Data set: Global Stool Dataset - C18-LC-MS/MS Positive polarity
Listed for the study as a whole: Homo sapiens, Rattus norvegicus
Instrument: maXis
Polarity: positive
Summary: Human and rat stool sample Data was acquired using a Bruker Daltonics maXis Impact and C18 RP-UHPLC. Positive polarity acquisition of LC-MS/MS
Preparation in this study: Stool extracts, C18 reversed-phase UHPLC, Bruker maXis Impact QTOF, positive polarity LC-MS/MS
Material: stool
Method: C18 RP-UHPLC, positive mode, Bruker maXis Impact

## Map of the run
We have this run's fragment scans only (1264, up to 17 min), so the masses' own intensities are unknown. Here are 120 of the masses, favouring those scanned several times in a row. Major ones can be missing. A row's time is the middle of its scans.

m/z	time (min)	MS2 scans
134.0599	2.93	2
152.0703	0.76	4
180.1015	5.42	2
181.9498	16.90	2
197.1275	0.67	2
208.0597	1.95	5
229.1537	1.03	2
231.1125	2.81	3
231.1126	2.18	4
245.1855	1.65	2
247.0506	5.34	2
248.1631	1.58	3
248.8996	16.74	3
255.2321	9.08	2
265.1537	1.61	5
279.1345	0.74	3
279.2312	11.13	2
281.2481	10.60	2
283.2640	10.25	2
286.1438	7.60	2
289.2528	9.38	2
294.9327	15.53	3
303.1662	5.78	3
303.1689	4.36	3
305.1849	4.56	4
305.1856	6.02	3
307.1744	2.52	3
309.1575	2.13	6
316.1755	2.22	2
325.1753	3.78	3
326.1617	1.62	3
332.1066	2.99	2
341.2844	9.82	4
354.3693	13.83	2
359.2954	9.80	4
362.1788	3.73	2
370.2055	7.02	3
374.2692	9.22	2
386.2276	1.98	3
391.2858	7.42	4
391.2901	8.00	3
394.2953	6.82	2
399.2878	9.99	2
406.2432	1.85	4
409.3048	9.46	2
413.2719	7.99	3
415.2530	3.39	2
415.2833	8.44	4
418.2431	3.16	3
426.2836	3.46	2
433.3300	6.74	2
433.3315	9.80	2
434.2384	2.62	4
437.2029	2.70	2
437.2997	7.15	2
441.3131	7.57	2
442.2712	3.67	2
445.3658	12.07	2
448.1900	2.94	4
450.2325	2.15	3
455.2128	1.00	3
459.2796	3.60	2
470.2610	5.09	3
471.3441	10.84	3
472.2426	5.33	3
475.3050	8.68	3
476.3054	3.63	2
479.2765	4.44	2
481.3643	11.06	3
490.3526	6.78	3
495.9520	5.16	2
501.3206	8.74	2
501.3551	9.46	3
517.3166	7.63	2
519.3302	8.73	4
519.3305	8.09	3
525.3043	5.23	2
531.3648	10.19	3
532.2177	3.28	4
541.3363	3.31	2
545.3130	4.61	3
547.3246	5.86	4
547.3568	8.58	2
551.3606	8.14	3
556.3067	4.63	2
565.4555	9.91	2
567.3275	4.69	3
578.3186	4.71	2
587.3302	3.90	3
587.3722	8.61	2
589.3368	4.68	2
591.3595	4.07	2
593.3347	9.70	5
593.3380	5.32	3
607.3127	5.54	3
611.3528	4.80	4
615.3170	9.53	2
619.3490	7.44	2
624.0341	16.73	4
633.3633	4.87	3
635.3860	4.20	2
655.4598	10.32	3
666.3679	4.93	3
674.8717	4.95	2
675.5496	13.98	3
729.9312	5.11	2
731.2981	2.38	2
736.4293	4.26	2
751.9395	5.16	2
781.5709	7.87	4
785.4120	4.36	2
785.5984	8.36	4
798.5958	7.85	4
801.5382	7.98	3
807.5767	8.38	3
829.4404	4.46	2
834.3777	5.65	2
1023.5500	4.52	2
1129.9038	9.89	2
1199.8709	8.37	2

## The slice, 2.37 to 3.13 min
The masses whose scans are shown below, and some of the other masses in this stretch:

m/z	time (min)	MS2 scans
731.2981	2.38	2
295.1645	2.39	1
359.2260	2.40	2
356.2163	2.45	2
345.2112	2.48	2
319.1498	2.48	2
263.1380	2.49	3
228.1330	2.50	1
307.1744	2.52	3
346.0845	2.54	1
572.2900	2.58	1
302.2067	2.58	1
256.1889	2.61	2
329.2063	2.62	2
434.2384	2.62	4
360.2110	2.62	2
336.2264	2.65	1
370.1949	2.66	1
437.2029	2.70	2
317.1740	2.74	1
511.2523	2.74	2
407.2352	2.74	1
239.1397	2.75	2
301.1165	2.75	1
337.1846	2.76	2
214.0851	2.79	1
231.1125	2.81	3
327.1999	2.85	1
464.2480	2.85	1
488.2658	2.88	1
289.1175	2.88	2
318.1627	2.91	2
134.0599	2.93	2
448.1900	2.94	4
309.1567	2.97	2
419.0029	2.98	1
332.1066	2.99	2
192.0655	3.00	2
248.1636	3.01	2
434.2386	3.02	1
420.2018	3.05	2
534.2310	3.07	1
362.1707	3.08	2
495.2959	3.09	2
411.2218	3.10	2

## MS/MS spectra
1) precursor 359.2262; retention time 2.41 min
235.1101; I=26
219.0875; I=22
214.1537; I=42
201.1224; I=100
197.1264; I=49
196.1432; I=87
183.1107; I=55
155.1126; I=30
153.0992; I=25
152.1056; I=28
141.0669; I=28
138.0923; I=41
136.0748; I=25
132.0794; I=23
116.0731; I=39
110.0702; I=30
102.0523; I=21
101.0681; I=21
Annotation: Tentative composition C16H31N4O5+. This spectrum alone may not be enough to confirm it. (p = 0.59).
Peak formulas, by exact mass:
- m/z 110.0702 C5H8N3+
- m/z 132.0794 C9H10N+
- m/z 136.0748 C8H10NO+
- m/z 138.0923 C8H12NO+
- m/z 141.0669 C6H9N2O2+
- m/z 196.1432 C10H18N3O+
- m/z 201.1224 C9H17N2O3+
- m/z 214.1537 C10H20N3O2+

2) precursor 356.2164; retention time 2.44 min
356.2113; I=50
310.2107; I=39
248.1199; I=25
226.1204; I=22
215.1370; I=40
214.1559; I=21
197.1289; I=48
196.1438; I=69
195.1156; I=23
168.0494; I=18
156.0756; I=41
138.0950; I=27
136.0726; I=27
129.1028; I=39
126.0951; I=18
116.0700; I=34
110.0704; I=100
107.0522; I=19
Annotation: Formula candidates: C17H30N3O5+, score 0.20. Precursor loses CH2O2 to 310.2107. By mass alone: 129.1028 C6H13N2O+, 116.0700 C5H10NO2+.

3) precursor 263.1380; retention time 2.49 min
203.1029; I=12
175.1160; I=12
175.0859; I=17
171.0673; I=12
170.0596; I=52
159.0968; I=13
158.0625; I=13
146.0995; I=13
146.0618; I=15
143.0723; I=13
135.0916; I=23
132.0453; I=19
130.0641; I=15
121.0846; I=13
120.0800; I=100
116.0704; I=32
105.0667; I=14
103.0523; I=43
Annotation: Tentative composition C14H19N2O3+. (p = 0.79).
Peak formulas, by exact mass:
- m/z 105.0667 C3H9N2O2+
- m/z 116.0704 C5H10NO2+
- m/z 120.0800 C8H10N+
- m/z 130.0641 C9H8N+
- m/z 132.0453 C8H6NO+
- m/z 135.0916 C8H11N2+
- m/z 170.0596 C11H8NO+
- m/z 175.0859 C10H11N2O+

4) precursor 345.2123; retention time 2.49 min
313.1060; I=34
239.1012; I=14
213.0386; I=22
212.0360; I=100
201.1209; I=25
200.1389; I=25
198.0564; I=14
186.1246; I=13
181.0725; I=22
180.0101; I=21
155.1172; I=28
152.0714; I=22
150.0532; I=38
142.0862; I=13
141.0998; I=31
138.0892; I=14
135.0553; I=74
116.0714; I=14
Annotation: Ion C15H29N4O5+, likely [M+H]+ of C15H28N4O5; structure open. A better scan would help confirm this. (p = 0.91).
Peak formulas, by exact mass:
- m/z 116.0714 C5H10NO2+
- m/z 135.0553 C7H7N2O+
- m/z 142.0862 C7H12NO2+
- m/z 152.0714 C8H10NO2+
- m/z 155.1172 C8H15N2O+
- m/z 181.0725 C7H9N4O2+
- m/z 200.1389 C9H18N3O2+

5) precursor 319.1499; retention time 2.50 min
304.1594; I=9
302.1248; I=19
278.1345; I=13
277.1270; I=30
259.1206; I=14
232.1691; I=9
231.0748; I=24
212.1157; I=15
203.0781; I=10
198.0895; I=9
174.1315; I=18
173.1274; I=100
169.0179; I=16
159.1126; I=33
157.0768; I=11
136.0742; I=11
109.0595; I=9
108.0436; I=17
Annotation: Tentative composition C14H19N6O3+. A better scan would help confirm this. (p = 0.73).
Peak formulas, by exact mass:
- m/z 108.0436 C6H6NO+
- m/z 109.0595 C2H9N2O3+
- m/z 157.0768 C10H9N2+
- m/z 159.1126 C7H15N2O2+
- m/z 259.1206 C13H15N4O2+
- m/z 277.1270 C13H17N4O3+
- m/z 302.1248 C14H16N5O3+

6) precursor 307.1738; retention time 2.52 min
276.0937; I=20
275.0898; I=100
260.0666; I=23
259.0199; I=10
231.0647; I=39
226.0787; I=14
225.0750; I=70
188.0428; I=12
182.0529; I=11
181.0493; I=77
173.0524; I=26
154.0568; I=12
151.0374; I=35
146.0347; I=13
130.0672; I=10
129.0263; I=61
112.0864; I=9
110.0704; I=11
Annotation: Not annotated.

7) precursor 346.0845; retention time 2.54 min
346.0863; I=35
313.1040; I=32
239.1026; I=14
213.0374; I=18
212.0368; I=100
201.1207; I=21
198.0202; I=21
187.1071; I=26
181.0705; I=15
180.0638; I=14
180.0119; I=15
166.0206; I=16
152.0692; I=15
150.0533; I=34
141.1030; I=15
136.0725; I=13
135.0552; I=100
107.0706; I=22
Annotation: Ion C16H16N3O4S+, likely [M+H]+ of C16H15N3O4S; structure open. (p = 0.92).
Peak formulas, by exact mass:
- m/z 135.0552 C7H7N2O+
- m/z 152.0692 C8H10NO2+
- m/z 180.0119 C8H6NO2S+
- m/z 180.0638 C9H10NO3+
- m/z 198.0202 C8H8NO3S+
- m/z 212.0368 C9H10NO3S+
- m/z 346.0863 C16H16N3O4S+ (precursor)
Ranked candidates for C16H15N3O4S [M+H]+:
- COc1c(C(=O)O)cnc(CSc2nc3ccc(O)cc3[nH]2)c1C (in silico), p=0.19
- something else, p=0.81

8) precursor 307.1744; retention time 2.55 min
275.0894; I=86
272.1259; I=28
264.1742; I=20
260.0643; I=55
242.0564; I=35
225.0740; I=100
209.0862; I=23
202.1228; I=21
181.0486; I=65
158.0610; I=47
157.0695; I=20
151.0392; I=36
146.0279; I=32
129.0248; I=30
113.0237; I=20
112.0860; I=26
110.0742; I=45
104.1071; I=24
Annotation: By mass alone: 104.1071 C5H14NO+. Often a marker: 104.1071 (choline); isomers are possible.

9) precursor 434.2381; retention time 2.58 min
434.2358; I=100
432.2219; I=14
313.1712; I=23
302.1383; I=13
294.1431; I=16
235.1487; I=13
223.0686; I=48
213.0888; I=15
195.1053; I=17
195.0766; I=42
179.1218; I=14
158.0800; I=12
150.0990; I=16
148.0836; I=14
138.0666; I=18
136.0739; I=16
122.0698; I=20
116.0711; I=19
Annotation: By mass alone: 116.0711 C5H10NO2+.

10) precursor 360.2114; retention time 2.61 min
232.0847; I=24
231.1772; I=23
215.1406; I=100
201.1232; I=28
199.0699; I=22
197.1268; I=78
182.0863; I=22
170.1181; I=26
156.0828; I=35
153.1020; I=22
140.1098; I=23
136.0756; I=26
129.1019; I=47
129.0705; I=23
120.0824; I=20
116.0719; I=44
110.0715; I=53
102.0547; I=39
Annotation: Tentative composition C16H30N3O6+. A better scan would help confirm this. (p = 0.77).
Peak formulas, by exact mass:
- m/z 102.0547 C4H8NO2+
- m/z 110.0715 C5H8N3+
- m/z 129.0705 C10H9+
- m/z 129.1019 C6H13N2O+
- m/z 136.0756 C8H10NO+
- m/z 153.1020 C8H13N2O+
- m/z 170.1181 C9H16NO2+
- m/z 197.1268 C10H17N2O2+
- m/z 199.0699 C8H11N2O4+
- m/z 201.1232 C9H17N2O3+
Ranked candidates for C16H29N3O6 [M+H]+:
- Leu-Glu-Val, CC(C)CC(N)C(=O)NC(CCC(=O)O)C(=O)NC(C(=O)O)C(C)C, p=0.09
- Glu-Ile-Val, CCC(C)C(NC(=O)C(N)CCC(=O)O)C(=O)NC(C(=O)O)C(C)C, p=0.04
- Ile-Glu-Val, CCC(C)C(N)C(=O)NC(CCC(=O)O)C(=O)NC(C(=O)O)C(C)C, p=0.03
- Glu-Leu-Val, CC(C)CC(NC(=O)C(N)CCC(=O)O)C(=O)NC(C(=O)O)C(C)C, p=0.03
- something else, p=0.81

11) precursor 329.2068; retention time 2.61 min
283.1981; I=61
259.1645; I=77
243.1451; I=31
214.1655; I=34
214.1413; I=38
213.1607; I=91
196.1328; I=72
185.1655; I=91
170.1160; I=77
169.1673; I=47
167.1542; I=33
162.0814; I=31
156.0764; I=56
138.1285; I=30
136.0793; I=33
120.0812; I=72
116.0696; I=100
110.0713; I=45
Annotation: Ion C16H29N2O5+, likely [M+H]+ of C16H28N2O5; structure open. A better scan would help confirm this. (p = 0.71).
Peak formulas, by exact mass:
- m/z 116.0696 C5H10NO2+
- m/z 120.0812 C8H10N+
- m/z 138.1285 C9H16N+
- m/z 167.1542 C10H19N2+
- m/z 170.1160 C9H16NO2+
- m/z 185.1655 C10H21N2O+
- m/z 196.1328 C11H18NO2+
- m/z 213.1607 C11H21N2O2+
- m/z 259.1645 C12H23N2O4+

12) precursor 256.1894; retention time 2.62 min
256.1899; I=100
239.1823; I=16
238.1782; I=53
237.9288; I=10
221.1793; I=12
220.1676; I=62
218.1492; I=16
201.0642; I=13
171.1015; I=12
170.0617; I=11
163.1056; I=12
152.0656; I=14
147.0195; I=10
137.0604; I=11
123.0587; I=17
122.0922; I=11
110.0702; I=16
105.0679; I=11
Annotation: Tentative composition C14H26NO3+.

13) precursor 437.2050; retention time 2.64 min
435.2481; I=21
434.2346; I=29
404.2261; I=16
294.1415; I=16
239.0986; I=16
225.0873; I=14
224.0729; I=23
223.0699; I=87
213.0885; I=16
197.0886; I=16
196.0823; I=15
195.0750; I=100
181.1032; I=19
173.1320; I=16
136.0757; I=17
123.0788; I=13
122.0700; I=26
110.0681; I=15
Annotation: By mass alone: 173.1320 C13H17+.

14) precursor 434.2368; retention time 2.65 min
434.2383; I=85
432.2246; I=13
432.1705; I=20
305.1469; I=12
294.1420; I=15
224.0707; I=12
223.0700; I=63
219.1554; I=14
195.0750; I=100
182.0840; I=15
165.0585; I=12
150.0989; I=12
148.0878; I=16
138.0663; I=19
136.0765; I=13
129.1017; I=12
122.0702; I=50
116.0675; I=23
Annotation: By mass alone: 136.0765 C8H10NO+.

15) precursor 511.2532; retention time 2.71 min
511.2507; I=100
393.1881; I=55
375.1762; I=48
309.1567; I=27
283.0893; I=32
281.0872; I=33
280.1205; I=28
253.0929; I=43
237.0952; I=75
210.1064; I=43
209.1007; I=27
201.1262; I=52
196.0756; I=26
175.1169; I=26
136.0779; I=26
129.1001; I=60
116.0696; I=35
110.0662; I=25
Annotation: By mass alone: 116.0696 C5H10NO2+.

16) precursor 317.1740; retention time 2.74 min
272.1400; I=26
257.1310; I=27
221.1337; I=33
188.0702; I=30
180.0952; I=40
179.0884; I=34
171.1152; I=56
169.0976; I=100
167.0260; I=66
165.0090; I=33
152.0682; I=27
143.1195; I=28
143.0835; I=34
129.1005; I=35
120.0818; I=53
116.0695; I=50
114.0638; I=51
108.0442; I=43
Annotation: Precursor loses C6H10O4 to 171.1152. By mass alone: 120.0818 C8H10N+, 116.0695 C5H10NO2+. Often a marker: 120.0818 (phenylalanine immonium); isomers are possible.

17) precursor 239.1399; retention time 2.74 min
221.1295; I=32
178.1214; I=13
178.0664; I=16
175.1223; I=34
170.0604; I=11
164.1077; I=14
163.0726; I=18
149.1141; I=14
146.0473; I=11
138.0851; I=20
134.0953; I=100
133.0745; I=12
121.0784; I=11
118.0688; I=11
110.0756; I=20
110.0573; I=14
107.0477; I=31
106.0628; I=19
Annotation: Tentative composition C12H19N2O3+. (p = 0.52).
Peak formulas, by exact mass:
- m/z 107.0477 C7H7O+
- m/z 134.0953 C9H12N+
- m/z 164.1077 C10H14NO+
- m/z 175.1223 C11H15N2+
- m/z 178.1214 C11H16NO+
- m/z 221.1295 C12H17N2O2+
Ranked candidates for C12H18N2O3 [M+H]+:
- CN(C)c1ccc(CNC(CO)C(=O)O)cc1, p=0.15
- something else, p=0.85

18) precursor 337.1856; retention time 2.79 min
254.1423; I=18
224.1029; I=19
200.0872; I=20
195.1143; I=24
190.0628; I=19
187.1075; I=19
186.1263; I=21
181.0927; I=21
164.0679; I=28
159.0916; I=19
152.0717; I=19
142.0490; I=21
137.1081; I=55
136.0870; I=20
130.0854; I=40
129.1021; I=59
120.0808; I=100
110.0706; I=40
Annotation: By mass alone: 137.1081 C8H13N2+, 120.0808 C8H10N+. Often a marker: 120.0808 (phenylalanine immonium); isomers are possible.

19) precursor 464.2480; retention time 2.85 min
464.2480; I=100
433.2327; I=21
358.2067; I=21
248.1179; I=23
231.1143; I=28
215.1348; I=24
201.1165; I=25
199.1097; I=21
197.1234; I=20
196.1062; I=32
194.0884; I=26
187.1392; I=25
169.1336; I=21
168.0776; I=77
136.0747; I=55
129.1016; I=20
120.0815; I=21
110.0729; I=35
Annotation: By mass alone: 120.0815 C8H10N+. Often a marker: 120.0815 (phenylalanine immonium); isomers are possible.

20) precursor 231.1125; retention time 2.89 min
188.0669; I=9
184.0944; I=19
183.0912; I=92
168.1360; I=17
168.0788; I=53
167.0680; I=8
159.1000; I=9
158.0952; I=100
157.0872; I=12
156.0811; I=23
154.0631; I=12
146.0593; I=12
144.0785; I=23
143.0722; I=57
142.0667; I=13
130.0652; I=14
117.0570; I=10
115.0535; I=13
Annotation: [M+H]+ of C13H14N2O2, probably Tetrahydroharman-3-carboxylic acid, CC1NC(C(=O)O)Cc2c1[nH]c1ccccc21. (p = 0.74).
Peak formulas, by exact mass:
- m/z 115.0535 C9H7+
- m/z 130.0652 C9H8N+ indolylmethyl (quinolinium)
- m/z 146.0593 C9H8NO+
- m/z 156.0811 C11H10N+
- m/z 158.0952 C11H12N+
- m/z 183.0912 C12H11N2+
Ranked candidates for C13H14N2O2 [M+H]+:
- Tetrahydroharman-3-carboxylic acid, CC1NC(C(=O)O)Cc2c1[nH]c1ccccc21, p=0.74
- CC1NCC(C(=O)O)c2c1[nH]c1ccccc21, p=0.07
- something else, p=0.19

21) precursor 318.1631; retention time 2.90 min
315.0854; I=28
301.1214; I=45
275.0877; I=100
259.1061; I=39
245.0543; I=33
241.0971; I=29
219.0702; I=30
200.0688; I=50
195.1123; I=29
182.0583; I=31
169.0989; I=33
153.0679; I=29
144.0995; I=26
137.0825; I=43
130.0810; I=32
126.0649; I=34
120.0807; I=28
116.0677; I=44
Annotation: By mass alone: 120.0807 C8H10N+. Often a marker: 120.0807 (phenylalanine immonium); isomers are possible.

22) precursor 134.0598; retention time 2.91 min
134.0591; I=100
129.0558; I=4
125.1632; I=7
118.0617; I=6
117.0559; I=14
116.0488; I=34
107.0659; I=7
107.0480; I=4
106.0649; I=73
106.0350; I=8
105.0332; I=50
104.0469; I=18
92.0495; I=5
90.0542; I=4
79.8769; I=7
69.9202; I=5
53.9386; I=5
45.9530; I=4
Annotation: Ion C8H8NO+, likely [M+H]+ of C8H7NO; structure open. (p = 0.93). Class: Indoles and derivatives. A better scan would help confirm this.
Peak formulas, by exact mass:
- m/z 92.0495 C6H6N+
- m/z 105.0332 C7H5O+
- m/z 106.0649 C7H8N+
- m/z 107.0480 C7H7O+
- m/z 116.0488 C8H6N+
- m/z 134.0591 C8H8NO+ (precursor)
Ranked candidates for C8H7NO [M+H]+:
- 2-Oxindole, O=C1Cc2ccccc2N1, p=0.16
- 3-hydroxyindole, Oc1c[nH]c2ccccc12, p=0.04
- something else, p=0.80

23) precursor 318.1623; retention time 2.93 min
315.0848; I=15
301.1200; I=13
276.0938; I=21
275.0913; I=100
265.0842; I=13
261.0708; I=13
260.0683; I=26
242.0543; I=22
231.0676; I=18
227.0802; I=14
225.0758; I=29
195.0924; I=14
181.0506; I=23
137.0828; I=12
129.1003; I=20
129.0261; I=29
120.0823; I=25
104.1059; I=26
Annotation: By mass alone: 104.1059 C5H14NO+. Often a marker: 104.1059 (choline); isomers are possible.

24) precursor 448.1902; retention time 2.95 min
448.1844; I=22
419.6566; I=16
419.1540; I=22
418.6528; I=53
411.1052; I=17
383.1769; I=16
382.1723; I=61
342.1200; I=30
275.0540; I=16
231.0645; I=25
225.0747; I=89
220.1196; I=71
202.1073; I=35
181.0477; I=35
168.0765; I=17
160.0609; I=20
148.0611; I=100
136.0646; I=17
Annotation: Formula candidates: C22H30N3O5S+, score 0.16.

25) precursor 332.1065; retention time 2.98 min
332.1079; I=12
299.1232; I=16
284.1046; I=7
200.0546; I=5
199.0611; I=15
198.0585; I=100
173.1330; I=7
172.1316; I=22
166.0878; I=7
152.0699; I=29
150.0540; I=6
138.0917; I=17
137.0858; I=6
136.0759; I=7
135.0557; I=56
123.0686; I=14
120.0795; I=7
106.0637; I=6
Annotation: Ion C16H18N3O3S+, likely [M+H]+ of C16H17N3O3S; structure open. (p = 0.94).
Peak formulas, by exact mass:
- m/z 120.0795 C8H10N+
- m/z 135.0557 C7H7N2O+
- m/z 136.0759 C8H10NO+
- m/z 138.0917 C8H12NO+
- m/z 150.0540 C8H8NO2+
- m/z 152.0699 C8H10NO2+
- m/z 198.0585 C9H12NO2S+
- m/z 332.1079 C16H18N3O3S+ (precursor)
Ranked candidates for C16H17N3O3S [M+H]+:
- COc1c(CO)cnc(CSc2nc3ccc(O)cc3[nH]2)c1C (in silico), p=0.15
- COc1c(C)cnc(CSc2nc3ccc(O)cc3[nH]2)c1OC, p=0.08
- something else, p=0.77

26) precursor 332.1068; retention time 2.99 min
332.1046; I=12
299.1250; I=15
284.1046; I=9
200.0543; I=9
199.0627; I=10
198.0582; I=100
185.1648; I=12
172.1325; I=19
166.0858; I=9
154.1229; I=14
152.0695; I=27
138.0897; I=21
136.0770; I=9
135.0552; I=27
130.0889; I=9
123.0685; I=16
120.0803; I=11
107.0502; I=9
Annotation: Ion C16H18N3O3S+, likely [M+H]+ of C16H17N3O3S; structure open. A better scan would help confirm this. (p = 0.92).
Peak formulas, by exact mass:
- m/z 107.0502 C7H7O+
- m/z 120.0803 C8H10N+
- m/z 135.0552 C7H7N2O+
- m/z 152.0695 C8H10NO2+
- m/z 166.0858 C9H12NO2+
- m/z 198.0582 C9H12NO2S+
- m/z 332.1046 C16H18N3O3S+ (precursor)
Ranked candidates for C16H17N3O3S [M+H]+:
- COc1c(CO)cnc(CSc2nc3ccc(O)cc3[nH]2)c1C (in silico), p=0.14
- COc1c(C)cnc(CSc2nc3ccc(O)cc3[nH]2)c1OC, p=0.08
- something else, p=0.78

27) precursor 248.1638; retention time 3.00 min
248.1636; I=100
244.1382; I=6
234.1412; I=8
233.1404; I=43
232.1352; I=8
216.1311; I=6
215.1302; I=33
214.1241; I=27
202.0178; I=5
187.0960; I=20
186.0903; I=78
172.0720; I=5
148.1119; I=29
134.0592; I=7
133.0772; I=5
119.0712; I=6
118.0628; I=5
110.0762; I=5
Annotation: Ion C15H22NO2+, likely [M+H]+ of C15H21NO2; structure open. (p = 0.71).
Peak formulas, by exact mass:
- m/z 134.0592 C8H8NO+
- m/z 148.1119 C10H14N+
- m/z 186.0903 C12H12NO+
- m/z 214.1241 C14H16NO+
- m/z 248.1636 C15H22NO2+ (precursor)
Ranked candidates for C15H21NO2 [M+H]+:
- 7-ethyl-5-(1-hydroxypropyl)-3,3-dimethyl-1H-indol-2-one, CCc1cc(C(O)CC)cc2c1NC(=O)C2(C)C, p=0.10
- CCc1cc(C(O)C(C)C)cc2c1NC(=O)C2C, p=0.10
- 3,7-diethyl-5-(1-hydroxypropyl)-1,3-dihydroindol-2-one, CCc1cc(C(O)CC)cc2c1NC(=O)C2CC, p=0.08
- something else, p=0.72

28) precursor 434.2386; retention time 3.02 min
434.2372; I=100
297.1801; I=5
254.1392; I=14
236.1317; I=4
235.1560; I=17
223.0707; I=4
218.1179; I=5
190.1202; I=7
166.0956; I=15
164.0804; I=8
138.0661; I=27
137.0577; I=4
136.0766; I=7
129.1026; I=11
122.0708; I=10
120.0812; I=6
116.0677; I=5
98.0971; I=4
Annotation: Tentative composition C21H32N5O5+. (p = 0.52).
Peak formulas, by exact mass:
- m/z 98.0971 C6H12N+
- m/z 120.0812 C8H10N+
- m/z 122.0708 C6H8N3+
- m/z 129.1026 C6H13N2O+
- m/z 136.0766 C8H10NO+
- m/z 138.0661 C6H8N3O+
- m/z 164.0804 C8H10N3O+
- m/z 218.1179 C13H16NO2+
- m/z 223.0707 C10H11N2O4+
- m/z 235.1560 C12H19N4O+
- m/z 297.1801 C15H25N2O4+
- m/z 434.2372 C21H32N5O5+ (precursor)
Ranked candidates for C21H31N5O5 [M+H]+:
- O=C1CC2(CCC(O)C2)C(O)C(=O)N1CCCCN1CCN(c2ncc(O)cn2)CC1 (in silico), p=0.12
- something else, p=0.88

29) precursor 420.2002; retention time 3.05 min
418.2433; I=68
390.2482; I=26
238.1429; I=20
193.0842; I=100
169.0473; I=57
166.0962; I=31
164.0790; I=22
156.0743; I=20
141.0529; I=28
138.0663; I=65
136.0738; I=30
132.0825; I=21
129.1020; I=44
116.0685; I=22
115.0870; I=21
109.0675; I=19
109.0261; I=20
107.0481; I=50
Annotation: By mass alone: 115.0870 C5H11N2O+.

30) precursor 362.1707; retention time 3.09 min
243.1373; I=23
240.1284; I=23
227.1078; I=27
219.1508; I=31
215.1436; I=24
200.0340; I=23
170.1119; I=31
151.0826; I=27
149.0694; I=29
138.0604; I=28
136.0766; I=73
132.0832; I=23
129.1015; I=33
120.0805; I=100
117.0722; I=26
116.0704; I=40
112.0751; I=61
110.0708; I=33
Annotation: By mass alone: 136.0766 C8H10NO+, 120.0805 C8H10N+, 116.0704 C5H10NO2+. Often a marker: 136.0766 (tyrosine immonium), 120.0805 (phenylalanine immonium); isomers are possible.

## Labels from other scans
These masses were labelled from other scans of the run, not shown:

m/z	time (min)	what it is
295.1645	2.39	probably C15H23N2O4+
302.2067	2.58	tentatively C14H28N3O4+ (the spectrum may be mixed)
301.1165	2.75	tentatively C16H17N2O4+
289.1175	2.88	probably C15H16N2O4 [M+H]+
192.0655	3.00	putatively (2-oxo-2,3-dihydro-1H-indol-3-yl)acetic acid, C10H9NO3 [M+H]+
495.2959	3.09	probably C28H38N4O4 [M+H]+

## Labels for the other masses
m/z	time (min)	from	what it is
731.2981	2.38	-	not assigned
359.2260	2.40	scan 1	tentatively C16H31N4O5+
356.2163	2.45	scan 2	not assigned
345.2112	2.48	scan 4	probably C15H28N4O5 [M+H]+
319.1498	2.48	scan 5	tentatively C14H19N6O3+
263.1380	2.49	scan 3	tentatively C14H19N2O3+
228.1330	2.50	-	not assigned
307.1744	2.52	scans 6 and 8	not assigned
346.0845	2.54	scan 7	probably C16H15N3O4S [M+H]+
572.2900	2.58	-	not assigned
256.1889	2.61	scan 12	tentatively C14H26NO3+
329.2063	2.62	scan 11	probably C16H28N2O5 [M+H]+
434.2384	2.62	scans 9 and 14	not assigned
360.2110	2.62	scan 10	tentatively C16H30N3O6+
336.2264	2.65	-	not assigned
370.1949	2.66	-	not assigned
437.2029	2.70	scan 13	not assigned
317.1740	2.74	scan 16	not assigned
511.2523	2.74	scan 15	not assigned
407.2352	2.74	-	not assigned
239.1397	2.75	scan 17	tentatively C12H19N2O3+
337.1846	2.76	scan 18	not assigned
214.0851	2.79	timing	probably [M+H-NH3]+ of the molecule that gives 231.1125 (likely Tetrahydroharman-3-carboxylic acid)
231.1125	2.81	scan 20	likely Tetrahydroharman-3-carboxylic acid, C13H14N2O2 [M+H]+
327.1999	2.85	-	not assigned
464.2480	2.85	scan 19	not assigned
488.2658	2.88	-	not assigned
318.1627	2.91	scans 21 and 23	not assigned
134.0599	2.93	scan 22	probably C8H7NO [M+H]+
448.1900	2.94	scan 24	not assigned
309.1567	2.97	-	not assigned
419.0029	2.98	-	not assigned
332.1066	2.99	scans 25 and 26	probably C16H17N3O3S [M+H]+
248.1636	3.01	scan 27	probably C15H21NO2 [M+H]+
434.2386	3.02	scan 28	tentatively C21H32N5O5+
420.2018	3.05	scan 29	not assigned
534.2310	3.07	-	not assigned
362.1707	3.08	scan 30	not assigned
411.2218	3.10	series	likely an ethoxylated polymer, one of a series with steps of C2H4O

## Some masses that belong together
- At 2.81 min, 2 masses probably come from one molecule, likely Tetrahydroharman-3-carboxylic acid (C13H14N2O2): 231.1125 [M+H]+ and 214.0851 [M+H-NH3]+.